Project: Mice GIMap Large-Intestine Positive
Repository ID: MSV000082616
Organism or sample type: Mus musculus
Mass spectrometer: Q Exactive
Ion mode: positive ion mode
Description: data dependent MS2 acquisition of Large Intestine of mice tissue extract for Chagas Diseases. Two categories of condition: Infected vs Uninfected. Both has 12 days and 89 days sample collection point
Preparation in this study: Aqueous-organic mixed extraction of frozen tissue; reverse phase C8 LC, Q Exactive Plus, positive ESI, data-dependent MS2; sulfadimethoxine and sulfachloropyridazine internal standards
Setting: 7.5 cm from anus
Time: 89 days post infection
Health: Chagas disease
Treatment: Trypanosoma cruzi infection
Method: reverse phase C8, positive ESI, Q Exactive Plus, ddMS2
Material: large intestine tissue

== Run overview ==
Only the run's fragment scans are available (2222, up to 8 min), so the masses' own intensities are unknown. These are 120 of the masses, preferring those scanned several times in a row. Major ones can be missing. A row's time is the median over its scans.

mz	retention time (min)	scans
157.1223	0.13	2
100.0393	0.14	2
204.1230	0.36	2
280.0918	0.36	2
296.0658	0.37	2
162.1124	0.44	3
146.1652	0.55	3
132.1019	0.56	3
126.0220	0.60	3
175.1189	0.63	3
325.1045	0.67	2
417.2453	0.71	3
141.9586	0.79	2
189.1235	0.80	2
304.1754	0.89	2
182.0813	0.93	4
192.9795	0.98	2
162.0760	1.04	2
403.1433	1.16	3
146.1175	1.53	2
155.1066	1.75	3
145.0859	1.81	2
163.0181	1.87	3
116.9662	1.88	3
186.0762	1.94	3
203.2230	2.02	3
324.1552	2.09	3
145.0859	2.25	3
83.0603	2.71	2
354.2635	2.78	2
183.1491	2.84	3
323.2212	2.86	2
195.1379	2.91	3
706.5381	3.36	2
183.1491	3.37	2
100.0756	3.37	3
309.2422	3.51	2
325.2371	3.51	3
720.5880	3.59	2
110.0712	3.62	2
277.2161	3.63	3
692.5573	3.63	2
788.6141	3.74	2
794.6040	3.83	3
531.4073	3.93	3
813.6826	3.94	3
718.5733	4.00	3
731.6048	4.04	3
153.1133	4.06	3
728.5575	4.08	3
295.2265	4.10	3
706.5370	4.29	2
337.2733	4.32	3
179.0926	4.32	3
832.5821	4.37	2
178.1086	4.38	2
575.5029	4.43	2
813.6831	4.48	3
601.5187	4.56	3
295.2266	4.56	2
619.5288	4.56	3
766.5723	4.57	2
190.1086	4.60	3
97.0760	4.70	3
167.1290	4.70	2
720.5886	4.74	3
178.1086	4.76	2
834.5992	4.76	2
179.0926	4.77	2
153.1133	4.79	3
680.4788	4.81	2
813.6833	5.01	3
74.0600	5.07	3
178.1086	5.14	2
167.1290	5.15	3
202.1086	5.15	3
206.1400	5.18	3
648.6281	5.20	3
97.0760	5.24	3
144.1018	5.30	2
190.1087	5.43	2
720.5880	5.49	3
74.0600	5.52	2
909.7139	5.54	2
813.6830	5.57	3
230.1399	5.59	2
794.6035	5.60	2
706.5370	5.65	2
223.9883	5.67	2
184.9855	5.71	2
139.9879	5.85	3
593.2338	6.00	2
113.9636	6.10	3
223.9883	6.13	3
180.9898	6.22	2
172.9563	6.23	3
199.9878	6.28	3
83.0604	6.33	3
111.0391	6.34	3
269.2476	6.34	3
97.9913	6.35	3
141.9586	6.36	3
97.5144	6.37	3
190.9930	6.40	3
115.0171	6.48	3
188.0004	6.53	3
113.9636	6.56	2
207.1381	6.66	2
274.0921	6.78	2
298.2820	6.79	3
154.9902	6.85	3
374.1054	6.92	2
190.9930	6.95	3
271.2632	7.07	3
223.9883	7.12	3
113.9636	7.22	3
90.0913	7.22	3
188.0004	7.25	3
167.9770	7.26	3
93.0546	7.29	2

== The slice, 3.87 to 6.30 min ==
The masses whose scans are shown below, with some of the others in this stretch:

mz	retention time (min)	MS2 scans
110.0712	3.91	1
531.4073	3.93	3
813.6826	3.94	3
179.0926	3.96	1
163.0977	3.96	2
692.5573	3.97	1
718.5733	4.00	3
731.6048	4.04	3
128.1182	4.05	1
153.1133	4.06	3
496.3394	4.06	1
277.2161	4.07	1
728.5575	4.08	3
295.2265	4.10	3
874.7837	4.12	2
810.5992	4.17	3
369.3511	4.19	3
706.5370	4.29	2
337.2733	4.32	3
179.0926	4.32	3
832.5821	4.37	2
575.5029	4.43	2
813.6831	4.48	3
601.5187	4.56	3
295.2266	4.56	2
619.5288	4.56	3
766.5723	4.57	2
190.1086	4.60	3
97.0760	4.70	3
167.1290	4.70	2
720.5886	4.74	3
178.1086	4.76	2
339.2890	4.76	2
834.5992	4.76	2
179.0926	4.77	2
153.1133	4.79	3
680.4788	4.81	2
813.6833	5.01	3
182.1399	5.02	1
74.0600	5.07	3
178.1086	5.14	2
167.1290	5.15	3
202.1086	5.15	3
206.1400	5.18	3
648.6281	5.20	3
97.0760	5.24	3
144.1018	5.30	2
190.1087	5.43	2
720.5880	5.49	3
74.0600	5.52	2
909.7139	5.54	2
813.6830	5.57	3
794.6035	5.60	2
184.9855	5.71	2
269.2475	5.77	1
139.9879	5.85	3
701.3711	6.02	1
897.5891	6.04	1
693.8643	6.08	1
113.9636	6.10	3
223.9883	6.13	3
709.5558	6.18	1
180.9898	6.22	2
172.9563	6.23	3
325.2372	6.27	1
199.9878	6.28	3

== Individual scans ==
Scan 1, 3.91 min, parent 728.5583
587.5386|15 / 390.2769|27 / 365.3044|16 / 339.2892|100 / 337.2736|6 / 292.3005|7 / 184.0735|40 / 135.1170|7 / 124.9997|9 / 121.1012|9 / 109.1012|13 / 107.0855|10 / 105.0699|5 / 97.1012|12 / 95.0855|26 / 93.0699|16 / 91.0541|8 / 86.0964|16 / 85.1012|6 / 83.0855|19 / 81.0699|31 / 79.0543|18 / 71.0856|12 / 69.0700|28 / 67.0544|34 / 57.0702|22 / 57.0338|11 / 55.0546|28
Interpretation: Ion formula C41H79NO7P+; adduct and structure open. Likely class: Glycerophospholipids.
Peaks:
m/z 55.0546 C4H7+
m/z 57.0338 C3H5O+
m/z 57.0702 C4H9+
m/z 67.0544 C5H7+
m/z 69.0700 C5H9+
m/z 71.0856 C5H11+
m/z 79.0543 C6H7+
m/z 81.0699 C6H9+
m/z 83.0855 C6H11+
m/z 85.1012 C6H13+
m/z 86.0964 C5H12N+
m/z 91.0541 C7H7+
m/z 93.0699 C7H9+
m/z 95.0855 C7H11+
m/z 97.1012 C7H13+
m/z 105.0699 C8H9+
m/z 107.0855 C8H11+
m/z 109.1012 C8H13+
m/z 121.1012 C9H13+
m/z 124.9997 C2H6O4P+
m/z 135.1170 C10H15+
m/z 184.0735 C5H15NO4P+
m/z 292.3005 C20H38N+
m/z 337.2736 C21H37O3+
m/z 339.2892 C21H39O3+
m/z 365.3044 C23H41O3+
m/z 390.2769 C20H41NO4P+
m/z 587.5386 C39H71O3+

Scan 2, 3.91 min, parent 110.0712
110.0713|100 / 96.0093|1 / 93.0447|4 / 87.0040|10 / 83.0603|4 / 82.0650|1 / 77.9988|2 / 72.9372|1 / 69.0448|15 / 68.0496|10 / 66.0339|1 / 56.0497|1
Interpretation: Ion formula C5H8N3+; adduct and structure open.
Peaks:
m/z 56.0497 C3H6N+ (loss of C2H2N2)
m/z 66.0339 C4H4N+ (loss of CH4N2)
m/z 68.0496 C4H6N+ (loss of CH2N2)
m/z 69.0448 C3H5N2+ (loss of C2H3N)
m/z 83.0603 C4H7N2+ (loss of HCN)
m/z 93.0447 C5H5N2+ (loss of NH3)
m/z 110.0713 C5H8N3+ (precursor)

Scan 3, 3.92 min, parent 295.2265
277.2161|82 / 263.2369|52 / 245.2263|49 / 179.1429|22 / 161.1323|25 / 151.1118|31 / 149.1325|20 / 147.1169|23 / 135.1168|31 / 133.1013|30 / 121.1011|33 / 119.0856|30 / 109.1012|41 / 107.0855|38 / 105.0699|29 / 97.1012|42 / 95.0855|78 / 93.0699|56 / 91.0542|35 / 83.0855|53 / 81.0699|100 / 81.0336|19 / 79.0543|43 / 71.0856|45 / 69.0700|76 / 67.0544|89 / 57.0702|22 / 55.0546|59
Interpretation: Ion formula C18H31O3+; adduct and structure open.
Peaks:
m/z 55.0546 C4H7+
m/z 57.0702 C4H9+
m/z 67.0544 C5H7+
m/z 69.0700 C5H9+
m/z 71.0856 C5H11+
m/z 79.0543 C6H7+
m/z 81.0336 C5H5O+
m/z 81.0699 C6H9+
m/z 83.0855 C6H11+
m/z 91.0542 C7H7+
m/z 93.0699 C7H9+
m/z 95.0855 C7H11+
m/z 97.1012 C7H13+
m/z 105.0699 C8H9+
m/z 107.0855 C8H11+
m/z 109.1012 C8H13+
m/z 119.0856 C9H11+
m/z 121.1011 C9H13+
m/z 133.1013 C10H13+
m/z 135.1168 C10H15+
m/z 147.1169 C11H15+
m/z 149.1325 C11H17+
m/z 151.1118 C10H15O+
m/z 161.1323 C12H17+
m/z 179.1429 C12H19O+
m/z 277.2161 C18H29O2+ (loss of H2O)

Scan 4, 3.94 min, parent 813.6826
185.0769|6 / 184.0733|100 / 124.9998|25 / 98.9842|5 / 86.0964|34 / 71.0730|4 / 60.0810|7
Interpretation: Lipid: SM 42:2;O2 (C47H93N2O6P, [M+H]+). Sum composition; the individual chains are not resolved.
Peaks:
m/z 60.0810 C3H10N+
m/z 86.0964 C5H12N+
m/z 98.9842 H4O4P+
m/z 124.9998 C2H6O4P+
m/z 184.0733 C5H15NO4P+

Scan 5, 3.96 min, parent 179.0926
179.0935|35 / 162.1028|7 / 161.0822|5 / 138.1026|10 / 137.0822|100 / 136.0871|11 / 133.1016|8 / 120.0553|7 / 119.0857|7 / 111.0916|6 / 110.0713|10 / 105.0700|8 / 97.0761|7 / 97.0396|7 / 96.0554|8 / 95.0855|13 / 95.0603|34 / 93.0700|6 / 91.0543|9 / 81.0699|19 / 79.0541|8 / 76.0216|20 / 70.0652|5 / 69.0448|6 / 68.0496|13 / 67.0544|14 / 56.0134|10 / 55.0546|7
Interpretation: Best ion formula, uncertain: C8H11N4O+.
Peaks:
m/z 55.0546 C4H7+
m/z 56.0134 C2H2NO+
m/z 67.0544 C5H7+
m/z 68.0496 C4H6N+
m/z 69.0448 C3H5N2+
m/z 70.0652 C4H8N+
m/z 79.0541 C6H7+
m/z 81.0699 C6H9+ (loss of C2H2N4O)
m/z 95.0603 C5H7N2+ (loss of C3H4N2O)
m/z 96.0554 C4H6N3+ (loss of C4H5NO)
m/z 97.0396 C4H5N2O+ (loss of C4H6N2)
m/z 97.0761 C5H9N2+ (loss of C3H2N2O)
m/z 110.0713 C5H8N3+ (loss of C3H3NO)
m/z 111.0916 C6H11N2+ (loss of C2N2O)
m/z 120.0553 C6H6N3+ (loss of C2H5NO)
m/z 136.0871 C7H10N3+ (loss of HNCO)
m/z 137.0822 C6H9N4+ (loss of C2H2O)
m/z 161.0822 C8H9N4+ (loss of H2O)
m/z 179.0935 C8H11N4O+ (precursor)

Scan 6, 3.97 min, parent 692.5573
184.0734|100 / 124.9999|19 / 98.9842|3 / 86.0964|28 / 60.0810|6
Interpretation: Lipid: PC O-30:0 (C38H78NO7P, [M+H]+).
Peaks:
m/z 60.0810 C3H10N+
m/z 86.0964 C5H12N+
m/z 124.9999 C2H6O4P+
m/z 184.0734 C5H15NO4P+

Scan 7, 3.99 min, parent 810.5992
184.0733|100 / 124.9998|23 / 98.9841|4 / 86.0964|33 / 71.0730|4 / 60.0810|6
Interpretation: Lipid: PC 38:4 (C46H84NO8P, [M+H]+). Only the total of carbons and double bonds is known.
Peaks:
m/z 60.0810 C3H10N+
m/z 86.0964 C5H12N+
m/z 98.9841 H4O4P+
m/z 124.9998 C2H6O4P+
m/z 184.0733 C5H15NO4P+

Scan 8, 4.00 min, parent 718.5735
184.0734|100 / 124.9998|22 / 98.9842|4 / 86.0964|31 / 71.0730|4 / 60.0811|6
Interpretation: Lipid: PC O-32:1 (C40H80NO7P, [M+H]+).
Peaks:
m/z 60.0811 C3H10N+
m/z 86.0964 C5H12N+
m/z 124.9998 C2H6O4P+
m/z 184.0734 C5H15NO4P+

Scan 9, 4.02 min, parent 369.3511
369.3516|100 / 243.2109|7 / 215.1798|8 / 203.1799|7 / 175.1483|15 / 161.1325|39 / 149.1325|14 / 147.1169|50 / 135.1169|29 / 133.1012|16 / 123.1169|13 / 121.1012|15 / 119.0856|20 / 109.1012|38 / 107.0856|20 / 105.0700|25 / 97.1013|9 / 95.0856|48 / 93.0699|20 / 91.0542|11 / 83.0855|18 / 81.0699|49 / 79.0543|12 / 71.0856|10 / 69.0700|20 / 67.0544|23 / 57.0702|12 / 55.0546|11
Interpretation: Ion formula C27H45+; adduct and structure open. Likely class: Steroids and steroid derivatives.
Peaks:
m/z 55.0546 C4H7+
m/z 57.0702 C4H9+
m/z 67.0544 C5H7+
m/z 69.0700 C5H9+
m/z 71.0856 C5H11+
m/z 79.0543 C6H7+
m/z 81.0699 C6H9+
m/z 83.0855 C6H11+
m/z 91.0542 C7H7+
m/z 93.0699 C7H9+
m/z 95.0856 C7H11+
m/z 97.1013 C7H13+
m/z 105.0700 C8H9+
m/z 107.0856 C8H11+
m/z 109.1012 C8H13+
m/z 119.0856 C9H11+
m/z 121.1012 C9H13+
m/z 123.1169 C9H15+
m/z 133.1012 C10H13+
m/z 135.1169 C10H15+
m/z 147.1169 C11H15+
m/z 149.1325 C11H17+
m/z 161.1325 C12H17+
m/z 175.1483 C13H19+
m/z 203.1799 C15H23+
m/z 215.1798 C16H23+
m/z 243.2109 C18H27+
m/z 369.3516 C27H45+ (precursor)

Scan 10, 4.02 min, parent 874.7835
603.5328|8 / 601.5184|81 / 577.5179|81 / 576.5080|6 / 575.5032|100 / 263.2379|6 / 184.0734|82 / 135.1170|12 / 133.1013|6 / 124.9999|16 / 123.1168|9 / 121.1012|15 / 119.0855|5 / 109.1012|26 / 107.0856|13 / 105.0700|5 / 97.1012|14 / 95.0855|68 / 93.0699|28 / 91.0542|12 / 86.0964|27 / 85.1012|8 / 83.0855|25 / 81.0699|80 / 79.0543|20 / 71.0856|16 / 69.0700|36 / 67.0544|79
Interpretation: Level 4: C55H104NO6+.
Peaks:
m/z 67.0544 C5H7+
m/z 69.0700 C5H9+
m/z 71.0856 C5H11+
m/z 79.0543 C6H7+
m/z 81.0699 C6H9+
m/z 83.0855 C6H11+
m/z 85.1012 C6H13+
m/z 86.0964 C5H12N+
m/z 91.0542 C7H7+
m/z 93.0699 C7H9+
m/z 95.0855 C7H11+
m/z 97.1012 C7H13+
m/z 105.0700 C8H9+
m/z 107.0856 C8H11+
m/z 109.1012 C8H13+
m/z 119.0855 C9H11+
m/z 121.1012 C9H13+
m/z 123.1168 C9H15+
m/z 133.1013 C10H13+
m/z 135.1170 C10H15+
m/z 263.2379 C18H31O+
m/z 575.5032 C37H67O4+
m/z 577.5179 C37H69O4+
m/z 601.5184 C39H69O4+
m/z 603.5328 C39H71O4+

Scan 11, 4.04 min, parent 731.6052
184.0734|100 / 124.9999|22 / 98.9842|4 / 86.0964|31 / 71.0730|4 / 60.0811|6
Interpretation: SM 36:1;O2, C41H83N2O6P, [M+H]+; sphingomyelin by its class-specific fragments.
Peaks:
m/z 60.0811 C3H10N+
m/z 86.0964 C5H12N+
m/z 98.9842 H4O4P+
m/z 124.9999 C2H6O4P+
m/z 184.0734 C5H15NO4P+

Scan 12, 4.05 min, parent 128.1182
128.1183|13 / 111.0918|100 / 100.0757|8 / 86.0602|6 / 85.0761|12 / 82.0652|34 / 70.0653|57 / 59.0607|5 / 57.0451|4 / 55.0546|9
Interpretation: Likely formula C6H13N3 ([M+H]+, ion C6H14N3+).
Peaks:
m/z 55.0546 C4H7+ (loss of C2H7N3)
m/z 57.0451 C2H5N2+ (loss of C4H9N)
m/z 59.0607 C2H7N2+ (loss of C4H7N)
m/z 70.0653 C4H8N+ (loss of C2H6N2)
m/z 82.0652 C5H8N+ (loss of CH6N2)
m/z 85.0761 C4H9N2+ (loss of C2H5N)
m/z 111.0918 C6H11N2+ (loss of NH3)
m/z 128.1183 C6H14N3+ (precursor)
Ranked candidates for C6H13N3 [M+H]+:
2-(2-methyl-4,5-dihydroimidazol-1-yl)ethanamine, CC1=NCCN1CCN: 23%
(2-methyl-1,4,5,6-tetrahydropyrimidin-6-yl)methanamine, CC1=NCCC(CN)N1: 6%
2,6-dimethyl-1,4,5,6-tetrahydropyrimidin-4-amine, CC1=NC(N)CC(C)N1: 4%
not listed: 67%

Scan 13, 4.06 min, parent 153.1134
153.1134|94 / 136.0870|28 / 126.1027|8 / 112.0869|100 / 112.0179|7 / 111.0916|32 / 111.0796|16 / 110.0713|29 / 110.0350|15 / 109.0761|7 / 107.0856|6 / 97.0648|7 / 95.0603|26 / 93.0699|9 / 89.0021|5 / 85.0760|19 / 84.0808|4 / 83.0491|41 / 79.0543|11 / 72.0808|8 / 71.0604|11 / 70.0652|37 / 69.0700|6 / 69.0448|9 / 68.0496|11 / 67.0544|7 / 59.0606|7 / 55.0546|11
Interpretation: Ion formula C7H13N4+; adduct and structure open.
Peaks:
m/z 55.0546 C4H7+ (loss of C3H6N4)
m/z 59.0606 C2H7N2+ (loss of C5H6N2)
m/z 67.0544 C5H7+ (loss of C2H6N4)
m/z 68.0496 C4H6N+ (loss of C3H7N3)
m/z 69.0448 C3H5N2+ (loss of C4H8N2)
m/z 69.0700 C5H9+ (loss of C2H4N4)
m/z 70.0652 C4H8N+ (loss of C3H5N3)
m/z 71.0604 C3H7N2+ (loss of C4H6N2)
m/z 72.0808 C4H10N+ (loss of C3H3N3)
m/z 84.0808 C5H10N+ (loss of C2H3N3)
m/z 85.0760 C4H9N2+ (loss of C3H4N2)
m/z 95.0603 C5H7N2+ (loss of C2H6N2)
m/z 109.0761 C6H9N2+ (loss of CH4N2)
m/z 110.0713 C5H8N3+ (loss of C2H5N)
m/z 111.0916 C6H11N2+ (loss of CH2N2)
m/z 112.0869 C5H10N3+ (loss of C2H3N)
m/z 126.1027 C6H12N3+ (loss of HCN)
m/z 136.0870 C7H10N3+ (loss of NH3)
m/z 153.1134 C7H13N4+ (precursor)

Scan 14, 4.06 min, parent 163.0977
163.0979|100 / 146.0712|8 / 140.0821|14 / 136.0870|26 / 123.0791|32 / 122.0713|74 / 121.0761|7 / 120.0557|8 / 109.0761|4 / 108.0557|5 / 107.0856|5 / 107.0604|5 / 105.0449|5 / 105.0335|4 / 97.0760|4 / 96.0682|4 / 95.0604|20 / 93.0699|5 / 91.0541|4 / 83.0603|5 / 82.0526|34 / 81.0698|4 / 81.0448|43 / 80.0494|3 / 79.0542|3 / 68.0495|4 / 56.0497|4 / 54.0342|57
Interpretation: Ion formula C8H11N4+; adduct and structure open.
Peaks:
m/z 54.0342 C3H4N+
m/z 56.0497 C3H6N+
m/z 68.0495 C4H6N+ (loss of C4H5N3)
m/z 79.0542 C6H7+ (loss of C2H4N4)
m/z 80.0494 C5H6N+ (loss of C3H5N3)
m/z 81.0448 C4H5N2+ (loss of C4H6N2)
m/z 81.0698 C6H9+ (loss of C2H2N4)
m/z 83.0603 C4H7N2+ (loss of C4H4N2)
m/z 95.0604 C5H7N2+ (loss of C3H4N2)
m/z 97.0760 C5H9N2+ (loss of C3H2N2)
m/z 105.0449 C6H5N2+ (loss of C2H6N2)
m/z 107.0604 C6H7N2+ (loss of C2H4N2)
m/z 108.0557 C5H6N3+ (loss of C3H5N)
m/z 109.0761 C6H9N2+ (loss of C2H2N2)
m/z 120.0557 C6H6N3+ (loss of C2H5N)
m/z 121.0761 C7H9N2+ (loss of CH2N2)
m/z 122.0713 C6H8N3+ (loss of C2H3N)
m/z 123.0791 C6H9N3+•
m/z 136.0870 C7H10N3+ (loss of HCN)
m/z 146.0712 C8H8N3+ (loss of NH3)
m/z 163.0979 C8H11N4+ (precursor)

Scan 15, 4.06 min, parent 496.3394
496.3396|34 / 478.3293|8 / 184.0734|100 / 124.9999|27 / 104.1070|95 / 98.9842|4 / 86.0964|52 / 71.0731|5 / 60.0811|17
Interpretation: Level 3: LPC 16:0 | C24H50NO7P | [M+H]+.
Peaks:
m/z 60.0811 C3H10N+
m/z 86.0964 C5H12N+
m/z 104.1070 C5H14NO+
m/z 124.9999 C2H6O4P+
m/z 184.0734 C5H15NO4P+
m/z 478.3293 C24H49NO6P+ (loss of H2O)
m/z 496.3396 C24H51NO7P+ (precursor)

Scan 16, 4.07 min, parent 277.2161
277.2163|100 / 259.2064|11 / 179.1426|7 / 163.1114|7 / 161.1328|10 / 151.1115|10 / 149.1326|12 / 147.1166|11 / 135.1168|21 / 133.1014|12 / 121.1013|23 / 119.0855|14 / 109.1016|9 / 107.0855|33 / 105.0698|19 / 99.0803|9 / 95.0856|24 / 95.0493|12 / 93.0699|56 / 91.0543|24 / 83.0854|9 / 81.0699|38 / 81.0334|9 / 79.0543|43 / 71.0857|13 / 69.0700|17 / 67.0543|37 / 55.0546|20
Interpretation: Ion formula C18H29O2+; adduct and structure open.
Peaks:
m/z 55.0546 C4H7+
m/z 67.0543 C5H7+
m/z 69.0700 C5H9+
m/z 71.0857 C5H11+
m/z 79.0543 C6H7+
m/z 81.0334 C5H5O+
m/z 81.0699 C6H9+
m/z 83.0854 C6H11+
m/z 91.0543 C7H7+
m/z 93.0699 C7H9+
m/z 95.0493 C6H7O+
m/z 95.0856 C7H11+
m/z 99.0803 C6H11O+
m/z 105.0698 C8H9+
m/z 107.0855 C8H11+
m/z 109.1016 C8H13+
m/z 119.0855 C9H11+
m/z 121.1013 C9H13+
m/z 133.1014 C10H13+
m/z 135.1168 C10H15+
m/z 147.1166 C11H15+
m/z 149.1326 C11H17+
m/z 151.1115 C10H15O+
m/z 161.1328 C12H17+
m/z 163.1114 C11H15O+
m/z 179.1426 C12H19O+ (loss of C6H10O)
m/z 259.2064 C18H27O+ (loss of H2O)
m/z 277.2163 C18H29O2+ (precursor)

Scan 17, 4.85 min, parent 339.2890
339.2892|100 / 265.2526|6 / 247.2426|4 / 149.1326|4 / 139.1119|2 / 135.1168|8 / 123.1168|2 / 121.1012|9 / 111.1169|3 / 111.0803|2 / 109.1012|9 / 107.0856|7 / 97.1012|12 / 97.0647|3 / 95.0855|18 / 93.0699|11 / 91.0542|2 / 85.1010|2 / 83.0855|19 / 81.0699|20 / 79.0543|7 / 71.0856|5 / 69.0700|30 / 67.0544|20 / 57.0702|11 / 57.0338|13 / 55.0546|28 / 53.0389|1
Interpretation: Likely formula C21H40O4 ([M+H-H2O]+, ion C21H39O3+). Likely class: Glycerolipids.
Peaks:
m/z 55.0546 C4H7+
m/z 57.0338 C3H5O+
m/z 57.0702 C4H9+
m/z 67.0544 C5H7+
m/z 69.0700 C5H9+
m/z 71.0856 C5H11+
m/z 79.0543 C6H7+
m/z 81.0699 C6H9+
m/z 83.0855 C6H11+
m/z 85.1010 C6H13+
m/z 91.0542 C7H7+
m/z 93.0699 C7H9+
m/z 95.0855 C7H11+
m/z 97.0647 C6H9O+
m/z 97.1012 C7H13+
m/z 107.0856 C8H11+
m/z 109.1012 C8H13+
m/z 111.0803 C7H11O+
m/z 111.1169 C8H15+
m/z 121.1012 C9H13+
m/z 123.1168 C9H15+
m/z 135.1168 C10H15+
m/z 139.1119 C9H15O+
m/z 149.1326 C11H17+
m/z 247.2426 C18H31+ (loss of C3H8O3)
m/z 265.2526 C18H33O+ (loss of C3H6O2)
m/z 339.2892 C21H39O3+ (precursor)

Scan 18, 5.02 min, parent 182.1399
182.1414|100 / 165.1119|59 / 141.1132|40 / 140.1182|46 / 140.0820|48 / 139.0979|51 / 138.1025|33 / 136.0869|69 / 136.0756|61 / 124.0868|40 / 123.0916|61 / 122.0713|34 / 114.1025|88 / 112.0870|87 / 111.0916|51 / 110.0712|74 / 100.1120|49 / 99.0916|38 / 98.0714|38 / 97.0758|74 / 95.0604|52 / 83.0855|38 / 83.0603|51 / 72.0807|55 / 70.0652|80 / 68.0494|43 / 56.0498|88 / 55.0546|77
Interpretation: Best ion formula, uncertain: C8H16N5+.
Peaks:
m/z 55.0546 C4H7+
m/z 56.0498 C3H6N+
m/z 68.0494 C4H6N+
m/z 70.0652 C4H8N+
m/z 72.0807 C4H10N+
m/z 83.0603 C4H7N2+ (loss of C4H9N3)
m/z 95.0604 C5H7N2+ (loss of C3H9N3)
m/z 97.0758 C5H9N2+ (loss of C3H7N3)
m/z 98.0714 C4H8N3+ (loss of C4H8N2)
m/z 99.0916 C5H11N2+ (loss of C3H5N3)
m/z 100.1120 C6H14N+ (loss of C2H2N4)
m/z 110.0712 C5H8N3+ (loss of C3H8N2)
m/z 111.0916 C6H11N2+ (loss of C2H5N3)
m/z 112.0870 C5H10N3+ (loss of C3H6N2)
m/z 114.1025 C5H12N3+ (loss of C3H4N2)
m/z 122.0713 C6H8N3+ (loss of C2H8N2)
m/z 123.0916 C7H11N2+ (loss of CH5N3)
m/z 124.0868 C6H10N3+ (loss of C2H6N2)
m/z 136.0869 C7H10N3+ (loss of CH6N2)
m/z 138.1025 C7H12N3+ (loss of CH4N2)
m/z 139.0979 C6H11N4+ (loss of C2H5N)
m/z 140.1182 C7H14N3+ (loss of CH2N2)
m/z 141.1132 C6H13N4+ (loss of C2H3N)
m/z 182.1414 C8H16N5+ (precursor)

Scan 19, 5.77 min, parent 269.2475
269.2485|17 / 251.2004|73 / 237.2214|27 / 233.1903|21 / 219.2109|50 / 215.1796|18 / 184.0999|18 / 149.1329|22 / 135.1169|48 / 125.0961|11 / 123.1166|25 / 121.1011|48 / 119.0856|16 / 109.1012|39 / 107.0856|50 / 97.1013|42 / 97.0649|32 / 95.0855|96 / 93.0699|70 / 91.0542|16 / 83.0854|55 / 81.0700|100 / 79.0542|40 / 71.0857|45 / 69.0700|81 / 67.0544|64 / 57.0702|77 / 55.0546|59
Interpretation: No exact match. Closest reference: FA 18:1 ([M+H]+ 283.2632), shifted by -14.0157 (-CH2). Likely C17H32O2, observed as [M+H]+. Reads as one CH2 fewer (demethylated form or lower homolog). The formula is firmer than the structure.
Peaks:
m/z 55.0546 C4H7+
m/z 57.0702 C4H9+
m/z 67.0544 C5H7+
m/z 69.0700 C5H9+
m/z 71.0857 C5H11+
m/z 79.0542 C6H7+
m/z 81.0700 C6H9+
m/z 83.0854 C6H11+
m/z 91.0542 C7H7+
m/z 93.0699 C7H9+
m/z 95.0855 C7H11+
m/z 97.0649 C6H9O+
m/z 97.1013 C7H13+
m/z 107.0856 C8H11+
m/z 109.1012 C8H13+
m/z 119.0856 C9H11+
m/z 121.1011 C9H13+
m/z 123.1166 C9H15+
m/z 125.0961 C8H13O+
m/z 135.1169 C10H15+
m/z 219.2109 C16H27+
m/z 269.2485 C17H33O2+ (precursor)

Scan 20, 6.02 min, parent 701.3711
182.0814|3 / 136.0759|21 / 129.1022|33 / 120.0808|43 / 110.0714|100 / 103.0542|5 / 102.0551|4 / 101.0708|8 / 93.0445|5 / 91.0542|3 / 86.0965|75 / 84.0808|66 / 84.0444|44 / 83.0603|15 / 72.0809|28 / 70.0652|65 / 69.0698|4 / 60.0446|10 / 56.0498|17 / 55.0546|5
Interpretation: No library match. Tentative formulas, best first: C31H53N6O12+ 0.10. Fragments with one fitting formula: 136.0759 C8H10NO+, 129.1022 C6H13N2O+, 120.0808 C8H10N+, 110.0714 C5H8N3+, 103.0542 C8H7+, 101.0708 C4H9N2O+, 86.0965 C5H12N+, 84.0808 C5H10N+, 84.0444 C4H6NO+, 83.0603 C4H7N2+, 72.0809 C4H10N+, 70.0652 C4H8N+, 60.0446 C2H6NO+, 56.0498 C3H6N+. Possible markers: 136.0759 (tyrosine immonium), 120.0808 (phenylalanine immonium), 110.0714 (histidine immonium).

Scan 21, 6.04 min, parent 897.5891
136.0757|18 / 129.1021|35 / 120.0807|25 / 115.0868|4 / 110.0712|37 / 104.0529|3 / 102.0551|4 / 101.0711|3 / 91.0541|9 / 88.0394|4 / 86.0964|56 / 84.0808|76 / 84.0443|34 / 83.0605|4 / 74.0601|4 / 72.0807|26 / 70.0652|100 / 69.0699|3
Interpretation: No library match. Formula: undetermined. Fragments with one fitting formula: 136.0757 C8H10NO+, 129.1021 C6H13N2O+, 120.0807 C8H10N+, 110.0712 C5H8N3+, 91.0541 C7H7+, 86.0964 C5H12N+, 84.0808 C5H10N+, 84.0443 C4H6NO+, 72.0807 C4H10N+, 70.0652 C4H8N+. Possible markers: 136.0757 (tyrosine immonium), 120.0807 (phenylalanine immonium), 110.0712 (histidine immonium).

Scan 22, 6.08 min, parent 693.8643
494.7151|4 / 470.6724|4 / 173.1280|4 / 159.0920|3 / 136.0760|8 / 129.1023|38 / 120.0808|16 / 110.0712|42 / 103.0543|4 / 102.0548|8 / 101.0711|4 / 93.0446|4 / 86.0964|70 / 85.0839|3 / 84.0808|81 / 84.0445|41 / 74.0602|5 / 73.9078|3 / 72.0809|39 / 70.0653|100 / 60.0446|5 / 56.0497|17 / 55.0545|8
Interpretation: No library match. Formula: undetermined. Fragments with one fitting formula: 136.0760 C8H10NO+, 129.1023 C6H13N2O+, 120.0808 C8H10N+, 110.0712 C5H8N3+, 102.0548 C4H8NO2+, 86.0964 C5H12N+, 84.0808 C5H10N+, 84.0445 C4H6NO+, 74.0602 C3H8NO+, 72.0809 C4H10N+, 70.0653 C4H8N+, 60.0446 C2H6NO+, 56.0497 C3H6N+, 55.0545 C4H7+. Possible markers: 120.0808 (phenylalanine immonium), 110.0712 (histidine immonium), 86.0964 (leucine or isoleucine immonium).

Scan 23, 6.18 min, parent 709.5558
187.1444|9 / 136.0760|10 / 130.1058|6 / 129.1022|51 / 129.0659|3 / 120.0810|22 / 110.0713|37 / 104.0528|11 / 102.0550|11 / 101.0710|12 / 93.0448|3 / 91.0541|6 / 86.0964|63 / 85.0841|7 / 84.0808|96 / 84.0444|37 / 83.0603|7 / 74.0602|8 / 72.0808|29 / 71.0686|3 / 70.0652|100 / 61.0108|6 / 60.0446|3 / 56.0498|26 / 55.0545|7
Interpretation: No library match. Formula: undetermined. Fragments with one fitting formula: 136.0760 C8H10NO+, 129.1022 C6H13N2O+, 120.0810 C8H10N+, 110.0713 C5H8N3+, 102.0550 C4H8NO2+, 101.0710 C4H9N2O+, 91.0541 C7H7+, 86.0964 C5H12N+, 84.0808 C5H10N+, 84.0444 C4H6NO+, 83.0603 C4H7N2+, 74.0602 C3H8NO+, 72.0808 C4H10N+, 70.0652 C4H8N+, 56.0498 C3H6N+, 55.0545 C4H7+. Possible markers: 120.0810 (phenylalanine immonium), 110.0713 (histidine immonium), 86.0964 (leucine or isoleucine immonium).

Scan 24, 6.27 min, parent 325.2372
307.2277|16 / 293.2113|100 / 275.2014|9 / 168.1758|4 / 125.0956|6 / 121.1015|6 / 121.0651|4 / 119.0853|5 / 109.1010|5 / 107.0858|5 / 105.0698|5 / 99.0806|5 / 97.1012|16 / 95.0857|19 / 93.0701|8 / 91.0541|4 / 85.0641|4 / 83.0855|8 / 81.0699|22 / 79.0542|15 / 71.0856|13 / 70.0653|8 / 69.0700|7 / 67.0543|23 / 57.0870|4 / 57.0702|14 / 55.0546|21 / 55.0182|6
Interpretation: Tentatively the lipid FA 18:3;O2 methyl ester (C19H32O4, [M+H]+).
Peaks:
m/z 55.0182 C3H3O+
m/z 55.0546 C4H7+
m/z 57.0702 C4H9+
m/z 67.0543 C5H7+
m/z 69.0700 C5H9+
m/z 71.0856 C5H11+
m/z 79.0542 C6H7+
m/z 81.0699 C6H9+
m/z 83.0855 C6H11+
m/z 91.0541 C7H7+
m/z 93.0701 C7H9+
m/z 95.0857 C7H11+
m/z 97.1012 C7H13+
m/z 99.0806 C6H11O+
m/z 105.0698 C8H9+
m/z 107.0858 C8H11+
m/z 109.1010 C8H13+
m/z 119.0853 C9H11+
m/z 121.0651 C8H9O+
m/z 121.1015 C9H13+
m/z 125.0956 C8H13O+
m/z 275.2014 C18H27O2+
m/z 293.2113 C18H29O3+ (loss of CH4O)
m/z 307.2277 C19H31O3+ (loss of H2O)

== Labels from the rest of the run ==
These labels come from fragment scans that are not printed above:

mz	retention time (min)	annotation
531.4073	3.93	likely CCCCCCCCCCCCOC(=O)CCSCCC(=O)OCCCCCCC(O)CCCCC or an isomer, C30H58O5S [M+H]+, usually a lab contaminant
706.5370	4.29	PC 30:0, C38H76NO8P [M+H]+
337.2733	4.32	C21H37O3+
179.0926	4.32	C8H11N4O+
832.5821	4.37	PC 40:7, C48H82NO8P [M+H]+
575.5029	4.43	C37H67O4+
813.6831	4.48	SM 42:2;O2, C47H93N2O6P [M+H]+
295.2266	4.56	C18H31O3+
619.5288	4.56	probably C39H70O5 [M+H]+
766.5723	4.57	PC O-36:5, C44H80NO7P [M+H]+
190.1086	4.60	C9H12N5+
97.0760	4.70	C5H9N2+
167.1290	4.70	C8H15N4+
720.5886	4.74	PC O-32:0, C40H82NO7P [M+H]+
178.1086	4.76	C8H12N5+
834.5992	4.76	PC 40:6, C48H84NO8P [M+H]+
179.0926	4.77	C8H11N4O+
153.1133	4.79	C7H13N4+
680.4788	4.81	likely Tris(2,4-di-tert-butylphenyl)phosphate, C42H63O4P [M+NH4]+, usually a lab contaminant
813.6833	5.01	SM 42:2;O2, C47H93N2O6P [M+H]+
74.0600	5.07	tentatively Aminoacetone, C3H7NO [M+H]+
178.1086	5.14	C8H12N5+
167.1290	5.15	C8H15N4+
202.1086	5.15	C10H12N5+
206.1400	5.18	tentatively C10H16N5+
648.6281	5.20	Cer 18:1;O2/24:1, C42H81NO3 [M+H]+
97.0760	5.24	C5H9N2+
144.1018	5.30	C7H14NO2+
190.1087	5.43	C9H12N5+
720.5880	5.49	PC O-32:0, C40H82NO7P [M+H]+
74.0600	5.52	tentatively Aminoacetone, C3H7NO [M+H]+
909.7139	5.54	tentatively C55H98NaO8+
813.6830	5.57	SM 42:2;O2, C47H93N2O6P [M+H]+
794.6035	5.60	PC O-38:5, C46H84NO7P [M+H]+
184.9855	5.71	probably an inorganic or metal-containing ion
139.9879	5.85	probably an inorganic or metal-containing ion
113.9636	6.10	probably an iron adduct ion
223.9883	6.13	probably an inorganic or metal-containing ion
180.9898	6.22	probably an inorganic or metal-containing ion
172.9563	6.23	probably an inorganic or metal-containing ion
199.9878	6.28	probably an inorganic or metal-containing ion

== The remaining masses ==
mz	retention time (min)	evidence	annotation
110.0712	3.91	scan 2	C5H8N3+
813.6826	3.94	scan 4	SM 42:2;O2, C47H93N2O6P [M+H]+
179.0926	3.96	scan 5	tentatively C8H11N4O+
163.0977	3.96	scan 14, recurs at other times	C8H11N4+ (perhaps background, or a peak's tail)
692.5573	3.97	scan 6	PC O-30:0, C38H78NO7P [M+H]+
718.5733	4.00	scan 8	PC O-32:1, C40H80NO7P [M+H]+
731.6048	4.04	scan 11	SM 36:1;O2, C41H83N2O6P [M+H]+
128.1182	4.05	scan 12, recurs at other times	probably C6H13N3 [M+H]+ (perhaps background, or a peak's tail)
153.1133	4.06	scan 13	C7H13N4+
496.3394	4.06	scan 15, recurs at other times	LPC 16:0, C24H50NO7P [M+H]+ (perhaps background, or a peak's tail)
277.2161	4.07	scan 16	C18H29O2+
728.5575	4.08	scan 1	C41H79NO7P+
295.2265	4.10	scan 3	C18H31O3+
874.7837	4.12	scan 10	C55H104NO6+
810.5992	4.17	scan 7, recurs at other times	PC 38:4, C46H84NO8P [M+H]+ (perhaps background, or a peak's tail)
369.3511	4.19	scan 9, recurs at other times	C27H45+ (perhaps background, or a peak's tail)
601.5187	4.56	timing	probably [M+H-H2O]+ of the molecule that gives 619.5288 (C39H70O5)
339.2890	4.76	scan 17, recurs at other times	probably C21H40O4 [M+H-H2O]+ (perhaps background, or a peak's tail)
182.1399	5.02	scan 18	tentatively C8H16N5+
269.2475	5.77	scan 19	probably C17H32O2 [M+H]+
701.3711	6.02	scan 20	unlabelled
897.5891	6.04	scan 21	unlabelled
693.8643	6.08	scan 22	unlabelled
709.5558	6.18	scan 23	unlabelled
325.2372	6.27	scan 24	tentatively FA 18:3;O2 methyl ester, C19H32O4 [M+H]+

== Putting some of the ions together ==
- At 4.56 min, 2 masses probably come from one molecule, C39H70O5: 619.5288 [M+H]+ and 601.5187 [M+H-H2O]+.